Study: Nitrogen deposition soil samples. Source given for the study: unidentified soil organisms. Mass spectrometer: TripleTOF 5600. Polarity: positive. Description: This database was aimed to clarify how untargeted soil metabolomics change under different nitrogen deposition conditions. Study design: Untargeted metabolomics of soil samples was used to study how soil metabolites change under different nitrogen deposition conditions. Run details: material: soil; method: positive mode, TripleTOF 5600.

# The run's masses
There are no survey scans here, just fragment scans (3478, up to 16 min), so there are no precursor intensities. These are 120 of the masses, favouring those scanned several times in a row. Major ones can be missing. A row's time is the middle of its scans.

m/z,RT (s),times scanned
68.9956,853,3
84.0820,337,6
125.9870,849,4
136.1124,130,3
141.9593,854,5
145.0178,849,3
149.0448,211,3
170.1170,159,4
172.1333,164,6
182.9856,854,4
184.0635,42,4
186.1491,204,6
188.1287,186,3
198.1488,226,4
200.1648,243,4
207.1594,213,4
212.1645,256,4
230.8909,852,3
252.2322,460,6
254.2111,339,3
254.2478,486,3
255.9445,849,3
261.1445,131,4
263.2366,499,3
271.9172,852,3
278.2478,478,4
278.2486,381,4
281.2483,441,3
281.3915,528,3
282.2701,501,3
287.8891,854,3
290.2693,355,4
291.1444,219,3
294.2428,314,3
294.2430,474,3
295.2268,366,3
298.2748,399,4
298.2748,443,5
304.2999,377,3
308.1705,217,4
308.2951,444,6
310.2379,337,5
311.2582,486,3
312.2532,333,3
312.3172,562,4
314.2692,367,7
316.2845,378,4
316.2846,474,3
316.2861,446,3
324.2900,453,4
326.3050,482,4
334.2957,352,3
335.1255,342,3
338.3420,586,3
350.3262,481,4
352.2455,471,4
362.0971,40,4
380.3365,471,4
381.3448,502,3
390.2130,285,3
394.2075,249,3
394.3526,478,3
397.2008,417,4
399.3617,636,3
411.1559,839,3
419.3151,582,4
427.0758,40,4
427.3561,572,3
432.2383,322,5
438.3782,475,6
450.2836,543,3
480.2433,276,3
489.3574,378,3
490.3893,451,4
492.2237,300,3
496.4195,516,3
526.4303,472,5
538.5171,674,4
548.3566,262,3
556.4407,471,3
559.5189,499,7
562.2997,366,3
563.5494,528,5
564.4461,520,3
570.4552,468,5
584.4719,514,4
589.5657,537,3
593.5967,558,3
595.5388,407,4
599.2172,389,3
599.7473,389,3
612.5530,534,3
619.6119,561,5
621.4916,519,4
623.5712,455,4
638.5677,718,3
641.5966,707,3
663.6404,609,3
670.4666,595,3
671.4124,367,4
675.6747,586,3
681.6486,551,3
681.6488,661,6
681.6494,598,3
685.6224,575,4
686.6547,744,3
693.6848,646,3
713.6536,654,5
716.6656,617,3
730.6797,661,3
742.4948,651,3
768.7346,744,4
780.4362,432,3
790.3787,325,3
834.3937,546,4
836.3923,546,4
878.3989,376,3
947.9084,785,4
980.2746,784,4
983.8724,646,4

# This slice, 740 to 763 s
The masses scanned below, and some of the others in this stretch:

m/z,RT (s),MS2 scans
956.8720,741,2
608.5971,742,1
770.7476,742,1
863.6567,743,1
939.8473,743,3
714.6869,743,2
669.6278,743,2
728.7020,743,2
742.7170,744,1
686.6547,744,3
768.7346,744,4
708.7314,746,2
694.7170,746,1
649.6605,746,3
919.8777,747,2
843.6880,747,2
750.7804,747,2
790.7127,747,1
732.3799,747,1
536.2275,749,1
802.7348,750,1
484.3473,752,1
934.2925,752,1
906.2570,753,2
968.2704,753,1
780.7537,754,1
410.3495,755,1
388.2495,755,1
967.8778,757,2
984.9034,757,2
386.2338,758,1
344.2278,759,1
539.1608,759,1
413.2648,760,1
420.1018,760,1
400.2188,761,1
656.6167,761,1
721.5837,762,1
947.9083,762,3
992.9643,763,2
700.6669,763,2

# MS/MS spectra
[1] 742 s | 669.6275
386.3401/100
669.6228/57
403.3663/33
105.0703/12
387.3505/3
Fragment formulas: 403.3663 C26H47N2O+, 386.3401 C26H44NO+, 105.0703 C8H9+. [M+H]+ of C44H80N2O2; a weak lead is CCCCCCCCCCCCCCCCCC(=O)NCc1cccc(CNC(=O)CCCCCCCCCCCCCCCCC)c1 or something close to it.

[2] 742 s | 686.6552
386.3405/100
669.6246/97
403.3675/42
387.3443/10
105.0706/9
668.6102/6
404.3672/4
Elutes with scan 1, and together they fit one molecule, C44H80N2O2, as [M+H]+ there and [M+NH4]+ here. So this ion is probably C44H84N3O2+.
Candidates for C44H80N2O2 [M+NH4]+, with the chance of each: CCCCCCCCCCCCCCCCCC(=O)NCc1cccc(CNC(=O)CCCCCCCCCCCCCCCCC)c1, p=0.48 | CCCCCCCCCCCCCCCCCC(=O)NCc1ccc(CNC(=O)CCCCCCCCCCCCCCCCC)cc1, p=0.03 | other, p=0.49

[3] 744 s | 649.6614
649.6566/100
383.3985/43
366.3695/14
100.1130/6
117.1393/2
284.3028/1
[M+H]+ of C42H84N2O2; a weak lead is N-[6-(octadecanoylamino)hexyl]octadecanamide, CCCCCCCCCCCCCCCCCC(=O)NCCCCCCNC(=O)CCCCCCCCCCCCCCCCC or something close to it. Likely class: Fatty Acyls.

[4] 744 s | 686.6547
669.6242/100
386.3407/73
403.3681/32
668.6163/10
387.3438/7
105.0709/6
Appears at about the same time as scan 1, and the two masses fit one molecule, C44H80N2O2, as [M+H]+ there and [M+NH4]+ here. That would make the ion C44H84N3O2+.
Candidates for C44H80N2O2 [M+NH4]+, with the chance of each: CCCCCCCCCCCCCCCCCC(=O)NCc1cccc(CNC(=O)CCCCCCCCCCCCCCCCC)c1, p=0.48 | CCCCCCCCCCCCCCCCCC(=O)NCc1ccc(CNC(=O)CCCCCCCCCCCCCCCCC)cc1, p=0.03 | other, p=0.49

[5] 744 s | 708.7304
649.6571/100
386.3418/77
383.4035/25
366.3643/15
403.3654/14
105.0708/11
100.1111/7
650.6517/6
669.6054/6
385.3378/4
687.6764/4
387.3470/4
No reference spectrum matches. No formula scored well. Precursor loses C3H9N to 649.6571. By mass alone: 100.1111 C6H14N+.

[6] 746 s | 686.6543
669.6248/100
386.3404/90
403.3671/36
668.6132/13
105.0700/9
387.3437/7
Appears at about the same time as scan 1, and the two masses fit one molecule, C44H80N2O2, as [M+H]+ there and [M+NH4]+ here. So this ion is probably C44H84N3O2+.
Candidates for C44H80N2O2 [M+NH4]+, with the chance of each: CCCCCCCCCCCCCCCCCC(=O)NCc1cccc(CNC(=O)CCCCCCCCCCCCCCCCC)c1, p=0.48 | CCCCCCCCCCCCCCCCCC(=O)NCc1ccc(CNC(=O)CCCCCCCCCCCCCCCCC)cc1, p=0.03 | other, p=0.49

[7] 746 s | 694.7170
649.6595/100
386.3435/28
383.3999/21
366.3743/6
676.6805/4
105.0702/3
Reads as inorganic or metal-containing ion. This scan alone may not settle the call.

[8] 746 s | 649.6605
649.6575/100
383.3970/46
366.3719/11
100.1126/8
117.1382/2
Peaks explained: 383.3970 C24H51N2O+, 366.3719 C24H48NO+. [M+H]+ of C42H84N2O2; a weak lead is N-[6-(octadecanoylamino)hexyl]octadecanamide, CCCCCCCCCCCCCCCCCC(=O)NCCCCCCNC(=O)CCCCCCCCCCCCCCCCC or something close to it. Likely class: Fatty Acyls.

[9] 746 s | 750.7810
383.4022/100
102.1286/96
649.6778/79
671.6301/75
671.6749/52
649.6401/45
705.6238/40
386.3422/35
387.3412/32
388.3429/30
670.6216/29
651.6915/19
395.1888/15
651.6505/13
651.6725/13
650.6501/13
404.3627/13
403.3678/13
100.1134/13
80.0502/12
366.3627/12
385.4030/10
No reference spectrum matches. No formula scored well. By mass alone: 102.1286 C6H16N+, 100.1134 C6H14N+, 80.0502 C5H6N+.

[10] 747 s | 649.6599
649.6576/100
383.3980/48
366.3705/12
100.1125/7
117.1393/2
Fragments: 383.3980 C24H51N2O+, 366.3705 C24H48NO+, 100.1125 C6H14N+. [M+H]+ of C42H84N2O2; a weak lead is N-[6-(octadecanoylamino)hexyl]octadecanamide, CCCCCCCCCCCCCCCCCC(=O)NCCCCCCNC(=O)CCCCCCCCCCCCCCCCC or something close to it.

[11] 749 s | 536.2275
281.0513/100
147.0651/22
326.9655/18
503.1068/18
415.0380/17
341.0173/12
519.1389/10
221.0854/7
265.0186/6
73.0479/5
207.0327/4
Reads as siloxane background ion.

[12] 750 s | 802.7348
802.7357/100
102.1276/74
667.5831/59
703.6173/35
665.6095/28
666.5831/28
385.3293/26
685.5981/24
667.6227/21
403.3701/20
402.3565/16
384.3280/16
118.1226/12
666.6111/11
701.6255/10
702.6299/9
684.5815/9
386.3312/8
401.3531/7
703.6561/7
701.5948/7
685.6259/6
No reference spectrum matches. No formula scored well. By mass alone: 118.1226 C6H16NO+, 102.1276 C6H16N+.

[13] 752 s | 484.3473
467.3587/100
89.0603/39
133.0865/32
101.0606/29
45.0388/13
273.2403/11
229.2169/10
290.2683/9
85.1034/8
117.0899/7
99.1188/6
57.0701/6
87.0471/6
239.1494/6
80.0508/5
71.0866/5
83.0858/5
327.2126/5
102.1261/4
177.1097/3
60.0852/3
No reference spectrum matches. No formula scored well. By mass alone: 89.0603 C4H9O2+, 80.0508 C5H6N+, 57.0701 C4H9+.

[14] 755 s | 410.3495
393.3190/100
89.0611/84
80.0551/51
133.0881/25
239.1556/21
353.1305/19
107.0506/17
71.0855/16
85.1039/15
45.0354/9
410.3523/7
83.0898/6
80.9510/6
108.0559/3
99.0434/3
Fragment formulas: 393.3190 C21H45O6+, 107.0506 C7H7O+. The ion is C21H48NO6+. Likely class: Organooxygen compounds.

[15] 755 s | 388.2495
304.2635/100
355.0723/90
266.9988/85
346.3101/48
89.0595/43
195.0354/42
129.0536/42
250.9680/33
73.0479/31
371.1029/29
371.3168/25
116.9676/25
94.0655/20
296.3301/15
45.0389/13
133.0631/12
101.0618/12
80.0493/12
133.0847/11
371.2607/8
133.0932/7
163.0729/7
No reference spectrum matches. No formula scored well. By mass alone: 94.0655 C6H8N+, 89.0595 C4H9O2+.

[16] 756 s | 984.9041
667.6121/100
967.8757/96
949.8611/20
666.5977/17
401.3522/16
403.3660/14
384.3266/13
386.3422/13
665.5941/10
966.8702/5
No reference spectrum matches. No formula scored well. Precursor loses NH3 to 967.8757, H2O + NH3 to 949.8611.

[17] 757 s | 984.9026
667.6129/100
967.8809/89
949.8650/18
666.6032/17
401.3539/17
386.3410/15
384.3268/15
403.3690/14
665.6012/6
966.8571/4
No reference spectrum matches. No formula scored well. Precursor loses NH3 to 967.8809, H2O + NH3 to 949.8650.

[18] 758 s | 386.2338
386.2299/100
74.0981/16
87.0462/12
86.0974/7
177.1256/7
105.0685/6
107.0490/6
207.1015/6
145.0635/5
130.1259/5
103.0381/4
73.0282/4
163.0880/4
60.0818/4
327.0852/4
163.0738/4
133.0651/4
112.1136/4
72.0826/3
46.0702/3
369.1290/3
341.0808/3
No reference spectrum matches. No formula scored well. By mass alone: 103.0381 C4H7O3+, 86.0974 C5H12N+, 74.0981 C4H12N+, 73.0282 C3H5O2+, 60.0818 C3H10N+.

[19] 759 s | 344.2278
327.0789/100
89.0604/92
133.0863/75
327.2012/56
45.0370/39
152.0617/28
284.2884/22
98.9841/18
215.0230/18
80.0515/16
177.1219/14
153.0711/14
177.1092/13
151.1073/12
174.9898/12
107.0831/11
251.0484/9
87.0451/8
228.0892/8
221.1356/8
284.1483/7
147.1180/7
Best ion formula, uncertain: C14H34NO8+.

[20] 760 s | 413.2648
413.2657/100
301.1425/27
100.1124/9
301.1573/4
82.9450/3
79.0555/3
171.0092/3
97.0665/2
Assigned ions: 301.1425 C16H22NaO4+, 97.0665 C6H9O+, 79.0555 C6H7+. [M+Na]+ of C24H38O4; a weak lead is Dioctyl Phthalate, CCCCCCCCOC(=O)c1ccccc1C(=O)OCCCCCCCC or something close to it.

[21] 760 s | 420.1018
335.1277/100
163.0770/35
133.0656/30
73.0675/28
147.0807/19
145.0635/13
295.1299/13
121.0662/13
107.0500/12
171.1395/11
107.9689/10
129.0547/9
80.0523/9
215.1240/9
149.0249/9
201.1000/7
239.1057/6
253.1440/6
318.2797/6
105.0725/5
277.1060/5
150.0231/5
Best ion formula, uncertain: C19H16F6NO3+.

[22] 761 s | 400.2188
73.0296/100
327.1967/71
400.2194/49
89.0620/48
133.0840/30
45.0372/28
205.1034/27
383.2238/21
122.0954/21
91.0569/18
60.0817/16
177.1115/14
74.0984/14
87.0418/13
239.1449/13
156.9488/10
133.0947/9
Best ion formula, uncertain: C16H34NO10+. This spectrum alone may not be enough to confirm it. Much of the strong signal is not assigned to this ion.

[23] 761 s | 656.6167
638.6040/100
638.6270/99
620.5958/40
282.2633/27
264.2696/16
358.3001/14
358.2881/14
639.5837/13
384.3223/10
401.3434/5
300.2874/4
Fragment formulas: 638.6040 C40H80NO4+, 620.5958 C40H78NO3+, 264.2696 C18H34N+. Best ion formula, uncertain: C40H82NO5+.

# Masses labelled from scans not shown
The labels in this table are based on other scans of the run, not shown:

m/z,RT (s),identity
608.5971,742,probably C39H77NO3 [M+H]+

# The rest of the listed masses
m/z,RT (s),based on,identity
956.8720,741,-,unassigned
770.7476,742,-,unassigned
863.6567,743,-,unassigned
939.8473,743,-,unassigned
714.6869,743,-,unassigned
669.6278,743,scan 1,"tentatively CCCCCCCCCCCCCCCCCC(=O)NCc1cccc(CNC(=O)CCCCCCCCCCCCCCCCC)c1 or an isomer, C44H80N2O2 [M+H]+, usually a lab contaminant"
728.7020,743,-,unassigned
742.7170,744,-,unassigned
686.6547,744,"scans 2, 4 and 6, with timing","probably [M+NH4]+ of the molecule that gives 669.6278 (C44H80N2O2), usually a lab contaminant"
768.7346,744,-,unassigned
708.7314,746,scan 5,unassigned
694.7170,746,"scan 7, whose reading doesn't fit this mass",unassigned
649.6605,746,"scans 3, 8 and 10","tentatively N-[6-(octadecanoylamino)hexyl]octadecanamide or an isomer, C42H84N2O2 [M+H]+, usually a lab contaminant"
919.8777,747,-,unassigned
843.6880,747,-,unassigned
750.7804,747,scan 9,unassigned
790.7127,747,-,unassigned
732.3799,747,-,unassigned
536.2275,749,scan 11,probably a siloxane background ion
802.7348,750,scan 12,unassigned
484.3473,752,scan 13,unassigned
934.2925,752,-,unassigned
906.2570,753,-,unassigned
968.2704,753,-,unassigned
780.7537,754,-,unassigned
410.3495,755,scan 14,C21H48NO6+
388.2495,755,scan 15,unassigned
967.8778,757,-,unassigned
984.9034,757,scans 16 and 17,unassigned
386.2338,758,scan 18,unassigned
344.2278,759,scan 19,tentatively C14H34NO8+
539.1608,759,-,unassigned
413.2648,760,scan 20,"tentatively Dioctyl Phthalate or an isomer, C24H38O4 [M+Na]+, usually a lab contaminant"
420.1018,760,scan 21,tentatively C19H16F6NO3+
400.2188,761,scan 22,tentatively C16H34NO10+ (the spectrum may be mixed)
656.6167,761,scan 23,tentatively C40H82NO5+
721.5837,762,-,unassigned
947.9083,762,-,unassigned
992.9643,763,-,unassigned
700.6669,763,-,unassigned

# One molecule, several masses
- At 743 s, 2 masses probably come from one molecule, tentatively CCCCCCCCCCCCCCCCCC(=O)NCc1cccc(CNC(=O)CCCCCCCCCCCCCCCCC)c1 or an isomer (C44H80N2O2), usually a lab contaminant: 669.6278 [M+H]+ and 686.6547 [M+NH4]+.